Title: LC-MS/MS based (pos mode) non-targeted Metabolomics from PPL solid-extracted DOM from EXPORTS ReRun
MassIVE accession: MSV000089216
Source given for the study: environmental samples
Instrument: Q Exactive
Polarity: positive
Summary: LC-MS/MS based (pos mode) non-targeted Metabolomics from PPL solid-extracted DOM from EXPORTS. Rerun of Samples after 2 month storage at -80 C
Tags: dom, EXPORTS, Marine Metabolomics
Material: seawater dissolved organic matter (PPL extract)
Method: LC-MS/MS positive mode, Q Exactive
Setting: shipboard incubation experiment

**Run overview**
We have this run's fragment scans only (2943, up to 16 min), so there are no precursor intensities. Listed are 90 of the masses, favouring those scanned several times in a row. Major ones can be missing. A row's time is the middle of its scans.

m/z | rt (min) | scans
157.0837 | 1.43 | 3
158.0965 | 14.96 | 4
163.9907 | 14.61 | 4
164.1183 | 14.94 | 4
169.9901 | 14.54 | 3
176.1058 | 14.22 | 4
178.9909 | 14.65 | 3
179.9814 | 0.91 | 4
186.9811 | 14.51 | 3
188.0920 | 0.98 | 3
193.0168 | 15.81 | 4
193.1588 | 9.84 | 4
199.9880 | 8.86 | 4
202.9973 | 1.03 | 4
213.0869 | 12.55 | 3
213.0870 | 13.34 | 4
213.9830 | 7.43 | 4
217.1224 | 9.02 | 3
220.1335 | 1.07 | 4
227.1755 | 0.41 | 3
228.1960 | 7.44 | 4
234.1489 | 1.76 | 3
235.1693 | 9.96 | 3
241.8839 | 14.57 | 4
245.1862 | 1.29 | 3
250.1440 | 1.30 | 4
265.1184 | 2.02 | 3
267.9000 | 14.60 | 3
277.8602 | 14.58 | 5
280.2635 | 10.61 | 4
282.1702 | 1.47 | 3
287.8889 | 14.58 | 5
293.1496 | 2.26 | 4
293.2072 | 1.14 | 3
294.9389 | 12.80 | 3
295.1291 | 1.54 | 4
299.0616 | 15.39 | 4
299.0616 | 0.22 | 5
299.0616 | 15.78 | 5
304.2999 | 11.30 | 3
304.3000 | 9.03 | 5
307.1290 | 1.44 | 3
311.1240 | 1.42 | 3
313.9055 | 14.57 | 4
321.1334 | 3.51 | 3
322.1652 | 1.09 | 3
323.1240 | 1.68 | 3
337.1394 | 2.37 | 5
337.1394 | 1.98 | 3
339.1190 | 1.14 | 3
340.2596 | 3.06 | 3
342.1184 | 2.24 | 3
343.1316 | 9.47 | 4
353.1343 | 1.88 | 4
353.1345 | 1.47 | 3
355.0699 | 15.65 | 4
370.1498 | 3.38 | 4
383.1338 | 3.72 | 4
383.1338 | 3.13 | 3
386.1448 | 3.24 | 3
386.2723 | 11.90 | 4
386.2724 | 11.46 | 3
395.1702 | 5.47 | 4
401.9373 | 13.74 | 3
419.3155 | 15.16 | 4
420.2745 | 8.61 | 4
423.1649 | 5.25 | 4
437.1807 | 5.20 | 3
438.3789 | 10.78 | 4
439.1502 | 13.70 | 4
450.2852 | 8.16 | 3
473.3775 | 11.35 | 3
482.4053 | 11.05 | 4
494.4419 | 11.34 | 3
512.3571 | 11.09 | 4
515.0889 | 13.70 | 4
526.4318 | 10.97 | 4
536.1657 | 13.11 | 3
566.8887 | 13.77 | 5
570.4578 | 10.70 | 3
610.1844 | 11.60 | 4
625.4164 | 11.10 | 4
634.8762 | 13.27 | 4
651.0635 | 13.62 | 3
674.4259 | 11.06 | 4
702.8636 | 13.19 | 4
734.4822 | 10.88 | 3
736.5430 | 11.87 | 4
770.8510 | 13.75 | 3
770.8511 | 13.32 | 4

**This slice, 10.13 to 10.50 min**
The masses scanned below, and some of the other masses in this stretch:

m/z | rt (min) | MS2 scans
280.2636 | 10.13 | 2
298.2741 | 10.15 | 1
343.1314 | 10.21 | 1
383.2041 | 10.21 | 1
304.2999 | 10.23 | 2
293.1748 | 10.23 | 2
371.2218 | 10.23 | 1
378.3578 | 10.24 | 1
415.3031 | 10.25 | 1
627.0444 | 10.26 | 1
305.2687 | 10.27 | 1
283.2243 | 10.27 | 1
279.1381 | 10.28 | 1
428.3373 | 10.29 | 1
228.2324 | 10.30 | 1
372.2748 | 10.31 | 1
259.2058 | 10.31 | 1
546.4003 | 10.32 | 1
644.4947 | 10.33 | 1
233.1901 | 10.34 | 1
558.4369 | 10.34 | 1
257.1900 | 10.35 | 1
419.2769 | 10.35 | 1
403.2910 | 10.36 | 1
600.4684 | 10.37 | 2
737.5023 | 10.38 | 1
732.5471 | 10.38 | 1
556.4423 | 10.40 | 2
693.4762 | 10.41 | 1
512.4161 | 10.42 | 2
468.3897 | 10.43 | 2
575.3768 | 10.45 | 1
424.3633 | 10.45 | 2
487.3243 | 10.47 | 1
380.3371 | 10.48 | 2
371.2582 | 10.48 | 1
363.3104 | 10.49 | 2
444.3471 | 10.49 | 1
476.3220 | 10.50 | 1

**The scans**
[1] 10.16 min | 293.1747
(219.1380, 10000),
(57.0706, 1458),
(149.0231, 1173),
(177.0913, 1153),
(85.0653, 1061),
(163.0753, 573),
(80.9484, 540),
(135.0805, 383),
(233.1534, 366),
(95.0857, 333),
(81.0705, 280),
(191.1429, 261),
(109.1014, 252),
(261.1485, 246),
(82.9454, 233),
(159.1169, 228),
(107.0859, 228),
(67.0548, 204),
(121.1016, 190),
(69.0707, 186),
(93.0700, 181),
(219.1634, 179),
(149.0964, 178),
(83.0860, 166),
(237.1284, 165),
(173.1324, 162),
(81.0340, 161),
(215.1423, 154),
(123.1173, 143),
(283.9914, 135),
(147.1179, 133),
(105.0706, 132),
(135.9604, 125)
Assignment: C17H25O4+; most likely C17H24O4 as [M+H]+. No structure assigned.
Peaks: m/z 219.1380 C14H19O2+ (loss of C3H6O2); m/z 177.0913 C11H13O2+; m/z 163.0753 C10H11O2+; m/z 149.0231 C8H5O3+; m/z 85.0653 C5H9O+; m/z 57.0706 C4H9+

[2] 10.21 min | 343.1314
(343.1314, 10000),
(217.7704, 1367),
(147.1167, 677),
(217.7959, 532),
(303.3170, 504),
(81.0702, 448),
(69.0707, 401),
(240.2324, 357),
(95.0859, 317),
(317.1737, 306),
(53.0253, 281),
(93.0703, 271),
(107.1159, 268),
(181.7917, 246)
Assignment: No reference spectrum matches. Formula: undetermined. Low-mass fragments fit 95.0859 C7H11+, 93.0703 C7H9+, 81.0702 C6H9+.

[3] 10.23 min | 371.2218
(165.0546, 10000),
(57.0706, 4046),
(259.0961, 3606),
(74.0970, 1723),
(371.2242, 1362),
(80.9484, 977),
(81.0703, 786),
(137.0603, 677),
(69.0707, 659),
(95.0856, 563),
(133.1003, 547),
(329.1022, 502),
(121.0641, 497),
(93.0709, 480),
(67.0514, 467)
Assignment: C23H31O4+; most likely C23H30O4 as [M+H]+. No structure assigned.
Chance of each structure for C23H30O4 [M+H]+: COc1ccc(C(=O)c2cc(C(C)(C)C)c(O)c(C(C)(C)C)c2)cc1OC, p=0.05; COc1ccc(C(=O)Oc2ccc(C(C)(C)C)cc2C(C)(C)C)cc1OC (in silico), p=0.04; COc1ccc(OC)c(C(=O)c2cc(C(C)(C)C)c(O)c(C(C)(C)C)c2)c1 (in silico), p=0.04; COc1ccc(C(=O)Oc2ccc(C(C)(C)CC(C)(C)C)cc2)cc1OC (in silico), p=0.03; not listed, p=0.84
Peaks: m/z 371.2242 C23H31O4+ (precursor); m/z 165.0546 C9H9O3+; m/z 137.0603 C8H9O2+; m/z 95.0856 C7H11+; m/z 93.0709 C7H9+; m/z 81.0703 C6H9+; m/z 69.0707 C5H9+; m/z 57.0706 C4H9+

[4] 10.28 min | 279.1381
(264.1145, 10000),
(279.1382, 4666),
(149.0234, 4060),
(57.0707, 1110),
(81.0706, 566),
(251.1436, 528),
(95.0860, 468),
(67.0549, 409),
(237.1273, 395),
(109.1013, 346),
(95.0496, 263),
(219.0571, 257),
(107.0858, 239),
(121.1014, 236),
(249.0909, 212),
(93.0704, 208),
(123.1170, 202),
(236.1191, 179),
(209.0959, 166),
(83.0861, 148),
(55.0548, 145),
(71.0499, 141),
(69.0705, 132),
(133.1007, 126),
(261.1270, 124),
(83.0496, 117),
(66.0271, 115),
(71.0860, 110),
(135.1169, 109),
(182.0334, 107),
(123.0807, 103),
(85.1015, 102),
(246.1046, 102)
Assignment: The ion is C19H19O2+.
Peaks: m/z 279.1382 C19H19O2+ (precursor); m/z 264.1145 C18H16O2+•; m/z 251.1436 C18H19O+ (loss of CO); m/z 95.0860 C7H11+; m/z 81.0706 C6H9+; m/z 67.0549 C5H7+; m/z 57.0707 C4H9+

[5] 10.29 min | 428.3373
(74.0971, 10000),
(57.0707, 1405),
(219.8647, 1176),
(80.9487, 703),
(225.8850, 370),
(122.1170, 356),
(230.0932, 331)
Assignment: Tentative composition C24H46NO5+.
Peaks: m/z 74.0971 C4H12N+; m/z 57.0707 C4H9+

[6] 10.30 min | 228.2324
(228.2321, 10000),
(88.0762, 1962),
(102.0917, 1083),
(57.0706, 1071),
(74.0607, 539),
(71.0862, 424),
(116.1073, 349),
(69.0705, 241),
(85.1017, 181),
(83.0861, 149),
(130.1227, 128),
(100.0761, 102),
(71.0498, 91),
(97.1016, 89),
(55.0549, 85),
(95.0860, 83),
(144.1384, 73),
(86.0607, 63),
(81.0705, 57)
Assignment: [M+H]+ of C14H29NO: Tetradecanamide, CCCCCCCCCCCCCC(N)=O, or an isomer much like it. Likely class: Fatty Acyls.
Peaks: m/z 228.2321 C14H30NO+ (precursor); m/z 130.1227 C7H16NO+ (loss of C7H14); m/z 116.1073 C6H14NO+; m/z 102.0917 C5H12NO+; m/z 100.0761 C5H10NO+; m/z 97.1016 C7H13+; m/z 95.0860 C7H11+; m/z 88.0762 C4H10NO+; m/z 85.1017 C6H13+; m/z 83.0861 C6H11+; m/z 74.0607 C3H8NO+; m/z 71.0862 C5H11+; m/z 71.0498 C4H7O+; m/z 69.0705 C5H9+; m/z 57.0706 C4H9+; m/z 55.0549 C4H7+

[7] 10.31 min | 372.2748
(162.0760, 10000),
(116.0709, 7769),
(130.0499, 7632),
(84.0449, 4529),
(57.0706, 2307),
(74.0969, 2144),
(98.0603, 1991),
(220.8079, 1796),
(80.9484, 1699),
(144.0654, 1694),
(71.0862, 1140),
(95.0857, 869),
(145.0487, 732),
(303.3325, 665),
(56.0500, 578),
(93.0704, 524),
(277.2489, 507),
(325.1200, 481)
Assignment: C20H38NO5+; most likely C20H37NO5 as [M+H]+. No structure assigned. Likely class: Carboxylic acids and derivatives.
Peaks: m/z 162.0760 C6H12NO4+; m/z 144.0654 C6H10NO3+; m/z 130.0499 C5H8NO3+; m/z 116.0709 C5H10NO2+; m/z 98.0603 C5H8NO+; m/z 95.0857 C7H11+; m/z 93.0704 C7H9+; m/z 84.0449 C4H6NO+; m/z 74.0969 C4H12N+; m/z 71.0862 C5H11+; m/z 57.0706 C4H9+; m/z 56.0500 C3H6N+

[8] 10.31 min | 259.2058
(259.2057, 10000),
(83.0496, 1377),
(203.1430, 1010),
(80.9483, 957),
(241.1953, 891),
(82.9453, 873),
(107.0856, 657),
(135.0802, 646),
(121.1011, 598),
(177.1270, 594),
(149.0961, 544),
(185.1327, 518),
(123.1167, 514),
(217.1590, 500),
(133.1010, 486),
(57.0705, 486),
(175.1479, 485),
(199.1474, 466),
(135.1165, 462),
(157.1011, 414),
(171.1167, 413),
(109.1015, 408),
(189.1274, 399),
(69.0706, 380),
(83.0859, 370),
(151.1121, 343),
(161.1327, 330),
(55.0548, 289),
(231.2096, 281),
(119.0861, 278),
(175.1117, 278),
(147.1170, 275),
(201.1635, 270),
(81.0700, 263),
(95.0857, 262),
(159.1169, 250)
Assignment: The ion is C18H27O+.
Peaks: m/z 259.2057 C18H27O+ (precursor); m/z 241.1953 C18H25+ (loss of H2O); m/z 217.1590 C15H21O+ (loss of C3H6); m/z 203.1430 C14H19O+ (loss of C4H8); m/z 201.1635 C15H21+ (loss of C3H6O); m/z 189.1274 C13H17O+ (loss of C5H10); m/z 185.1327 C14H17+ (loss of C4H10O); m/z 177.1270 C12H17O+ (loss of C6H10); m/z 175.1479 C13H19+ (loss of C5H8O); m/z 175.1117 C12H15O+ (loss of C6H12); m/z 171.1167 C13H15+ (loss of C5H12O); m/z 161.1327 C12H17+ (loss of C6H10O); m/z 159.1169 C12H15+; m/z 157.1011 C12H13+; m/z 151.1121 C10H15O+; m/z 149.0961 C10H13O+; m/z 147.1170 C11H15+; m/z 135.1165 C10H15+; m/z 135.0802 C9H11O+; m/z 133.1010 C10H13+; m/z 123.1167 C9H15+; m/z 121.1011 C9H13+; m/z 119.0861 C9H11+; m/z 109.1015 C8H13+; m/z 107.0856 C8H11+; m/z 95.0857 C7H11+; m/z 83.0859 C6H11+; m/z 83.0496 C5H7O+; m/z 81.0700 C6H9+; m/z 69.0706 C5H9+; m/z 57.0705 C4H9+; m/z 55.0548 C4H7+

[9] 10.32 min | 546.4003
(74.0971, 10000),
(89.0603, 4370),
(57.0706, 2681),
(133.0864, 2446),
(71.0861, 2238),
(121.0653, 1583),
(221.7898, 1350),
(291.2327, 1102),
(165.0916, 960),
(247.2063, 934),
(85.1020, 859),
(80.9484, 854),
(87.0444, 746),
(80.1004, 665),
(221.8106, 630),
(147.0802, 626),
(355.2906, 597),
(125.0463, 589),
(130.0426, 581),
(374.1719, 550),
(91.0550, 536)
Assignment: Tentative composition C29H56NO8+.
Peaks: m/z 291.2327 C19H31O2+; m/z 247.2063 C17H27O+; m/z 165.0916 C10H13O2+; m/z 147.0802 C10H11O+; m/z 121.0653 C8H9O+; m/z 91.0550 C7H7+; m/z 87.0444 C4H7O2+; m/z 85.1020 C6H13+; m/z 71.0861 C5H11+; m/z 57.0706 C4H9+

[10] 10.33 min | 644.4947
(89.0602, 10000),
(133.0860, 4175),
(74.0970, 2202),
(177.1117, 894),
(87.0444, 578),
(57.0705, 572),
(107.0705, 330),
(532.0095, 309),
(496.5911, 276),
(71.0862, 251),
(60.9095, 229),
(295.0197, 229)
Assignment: The ion is C32H70NO11+. Likely class: Organooxygen compounds.
Peaks: m/z 133.0860 C6H13O3+; m/z 89.0602 C4H9O2+; m/z 87.0444 C4H7O2+; m/z 57.0705 C4H9+

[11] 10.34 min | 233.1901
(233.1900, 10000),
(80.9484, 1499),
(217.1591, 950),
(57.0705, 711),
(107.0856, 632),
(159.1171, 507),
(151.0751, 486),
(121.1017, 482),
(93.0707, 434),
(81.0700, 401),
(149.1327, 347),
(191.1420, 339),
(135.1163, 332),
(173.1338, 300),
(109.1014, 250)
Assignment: The ion is C16H25O+. May be an in-source fragment.
Peaks: m/z 233.1900 C16H25O+ (precursor); m/z 217.1591 C15H21O+ (loss of CH4); m/z 173.1338 C13H17+ (loss of C3H8O); m/z 159.1171 C12H15+ (loss of C4H10O); m/z 149.1327 C11H17+ (loss of C5H8O); m/z 135.1163 C10H15+ (loss of C6H10O); m/z 121.1017 C9H13+; m/z 109.1014 C8H13+; m/z 107.0856 C8H11+; m/z 93.0707 C7H9+; m/z 81.0700 C6H9+; m/z 57.0705 C4H9+

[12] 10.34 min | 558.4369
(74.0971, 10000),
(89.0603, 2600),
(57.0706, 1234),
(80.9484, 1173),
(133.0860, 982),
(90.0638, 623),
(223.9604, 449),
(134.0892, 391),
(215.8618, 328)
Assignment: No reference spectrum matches. Candidate ion formulas, none certain: C31H60NO7+, score 0.62. If C31H60NO7+: fragment formulas: 74.0971 C4H12N+, 57.0706 C4H9+.

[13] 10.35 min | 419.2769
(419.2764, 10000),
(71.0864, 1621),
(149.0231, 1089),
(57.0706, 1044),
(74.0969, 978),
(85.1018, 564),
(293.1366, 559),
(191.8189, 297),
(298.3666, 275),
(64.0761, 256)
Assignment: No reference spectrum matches. Formula: undetermined. Low-mass fragments fit 85.1018 C6H13+, 74.0969 C4H12N+.

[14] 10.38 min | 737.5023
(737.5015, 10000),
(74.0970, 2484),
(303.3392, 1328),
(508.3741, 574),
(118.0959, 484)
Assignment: Tentative composition C36H74NaO13+. Another ion of the same compound would help confirm this.

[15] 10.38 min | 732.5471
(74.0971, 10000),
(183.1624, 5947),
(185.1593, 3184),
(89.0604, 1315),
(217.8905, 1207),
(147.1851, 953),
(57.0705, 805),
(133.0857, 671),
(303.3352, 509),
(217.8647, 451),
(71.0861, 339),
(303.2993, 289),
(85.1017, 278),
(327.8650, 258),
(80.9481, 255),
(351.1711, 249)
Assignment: Tentative composition C36H78NO13+.
Peaks: m/z 133.0857 C6H13O3+; m/z 89.0604 C4H9O2+; m/z 57.0705 C4H9+

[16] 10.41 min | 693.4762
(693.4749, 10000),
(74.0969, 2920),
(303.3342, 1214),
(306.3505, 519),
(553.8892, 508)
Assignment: The ion is C34H70NaO12+. Another ion of the same compound would help confirm this.

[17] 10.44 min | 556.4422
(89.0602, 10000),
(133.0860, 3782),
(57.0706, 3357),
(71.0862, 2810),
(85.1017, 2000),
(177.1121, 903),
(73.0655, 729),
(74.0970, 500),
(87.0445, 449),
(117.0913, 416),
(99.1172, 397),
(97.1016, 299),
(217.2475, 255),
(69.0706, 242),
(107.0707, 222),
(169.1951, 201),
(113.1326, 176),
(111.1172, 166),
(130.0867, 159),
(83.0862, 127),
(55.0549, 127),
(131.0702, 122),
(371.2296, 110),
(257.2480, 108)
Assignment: Likely Octaethylene glycol monododecyl ether, CCCCCCCCCCCCOCCOCCOCCOCCOCCOCCOCCOCCO or a close isomer (C28H58O9, [M+NH4]+). Likely class: Organooxygen compounds.
Peaks: m/z 177.1121 C8H17O4+; m/z 133.0860 C6H13O3+; m/z 117.0913 C6H13O2+; m/z 89.0602 C4H9O2+; m/z 87.0445 C4H7O2+; m/z 85.1017 C6H13+; m/z 73.0655 C4H9O+; m/z 71.0862 C5H11+; m/z 57.0706 C4H9+

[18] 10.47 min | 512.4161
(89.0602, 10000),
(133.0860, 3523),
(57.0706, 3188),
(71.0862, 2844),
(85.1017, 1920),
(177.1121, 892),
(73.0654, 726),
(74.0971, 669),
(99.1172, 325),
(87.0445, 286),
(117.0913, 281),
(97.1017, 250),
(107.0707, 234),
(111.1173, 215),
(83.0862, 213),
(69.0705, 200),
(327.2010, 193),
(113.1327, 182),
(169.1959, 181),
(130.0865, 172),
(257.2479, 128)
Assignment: [M+NH4]+ of C26H54O8; a weak lead is Dodecylheptaglycol, CCCCCCCCCCCCOCCOCCOCCOCCOCCOCCOCCO or something close to it. Likely class: Organooxygen compounds.
Peaks: m/z 177.1121 C8H17O4+; m/z 133.0860 C6H13O3+; m/z 89.0602 C4H9O2+; m/z 85.1017 C6H13+; m/z 73.0654 C4H9O+; m/z 71.0862 C5H11+; m/z 57.0706 C4H9+

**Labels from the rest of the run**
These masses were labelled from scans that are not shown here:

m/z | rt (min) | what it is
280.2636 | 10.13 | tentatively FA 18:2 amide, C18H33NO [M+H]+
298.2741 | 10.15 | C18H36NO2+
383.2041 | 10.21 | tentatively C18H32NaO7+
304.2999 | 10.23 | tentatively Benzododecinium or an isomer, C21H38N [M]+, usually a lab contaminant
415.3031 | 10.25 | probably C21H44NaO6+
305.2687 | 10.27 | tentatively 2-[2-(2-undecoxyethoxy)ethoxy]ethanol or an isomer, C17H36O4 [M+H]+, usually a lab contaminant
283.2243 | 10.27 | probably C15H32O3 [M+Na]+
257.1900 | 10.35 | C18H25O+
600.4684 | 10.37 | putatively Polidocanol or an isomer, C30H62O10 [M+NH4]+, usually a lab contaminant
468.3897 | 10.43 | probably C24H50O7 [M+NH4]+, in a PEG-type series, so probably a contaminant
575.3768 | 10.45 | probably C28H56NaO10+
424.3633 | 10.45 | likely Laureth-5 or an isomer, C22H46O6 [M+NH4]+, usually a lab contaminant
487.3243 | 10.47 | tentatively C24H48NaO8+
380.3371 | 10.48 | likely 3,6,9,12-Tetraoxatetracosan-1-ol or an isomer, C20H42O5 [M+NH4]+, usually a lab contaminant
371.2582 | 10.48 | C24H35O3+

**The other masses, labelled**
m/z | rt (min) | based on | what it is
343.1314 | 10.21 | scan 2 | unknown
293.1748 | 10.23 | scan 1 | probably C17H24O4 [M+H]+
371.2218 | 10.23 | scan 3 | probably C23H30O4 [M+H]+
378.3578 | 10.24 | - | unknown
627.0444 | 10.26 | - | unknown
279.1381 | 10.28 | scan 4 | C19H19O2+
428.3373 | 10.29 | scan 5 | tentatively C24H46NO5+
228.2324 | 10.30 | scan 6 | Tetradecanamide or an isomer, C14H29NO [M+H]+, usually a lab contaminant
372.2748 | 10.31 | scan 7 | probably C20H37NO5 [M+H]+
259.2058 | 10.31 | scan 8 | C18H27O+
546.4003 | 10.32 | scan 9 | tentatively C29H56NO8+
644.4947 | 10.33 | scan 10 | C32H70NO11+, in a PEG-type series, so probably a contaminant
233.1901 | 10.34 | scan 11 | C16H25O+
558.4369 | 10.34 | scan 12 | unknown
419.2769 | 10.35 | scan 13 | unknown
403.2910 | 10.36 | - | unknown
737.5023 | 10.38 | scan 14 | tentatively C36H74NaO13+
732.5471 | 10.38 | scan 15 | tentatively C36H78NO13+
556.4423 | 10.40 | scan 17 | likely Octaethylene glycol monododecyl ether or an isomer, C28H58O9 [M+NH4]+, usually a lab contaminant
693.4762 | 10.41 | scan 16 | probably C34H70NaO12+
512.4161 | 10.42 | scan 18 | tentatively Dodecylheptaglycol or an isomer, C26H54O8 [M+NH4]+, usually a lab contaminant
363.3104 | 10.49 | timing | probably [M+H]+ of the molecule that gives 380.3371 (likely 3,6,9,12-Tetraoxatetracosan-1-ol or an isomer), usually a lab contaminant
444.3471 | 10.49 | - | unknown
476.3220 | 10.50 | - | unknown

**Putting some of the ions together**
- At 10.48 min, 2 masses probably come from one molecule, likely 3,6,9,12-Tetraoxatetracosan-1-ol or an isomer (C20H42O5), usually a lab contaminant: 380.3371 [M+NH4]+ and 363.3104 [M+H]+.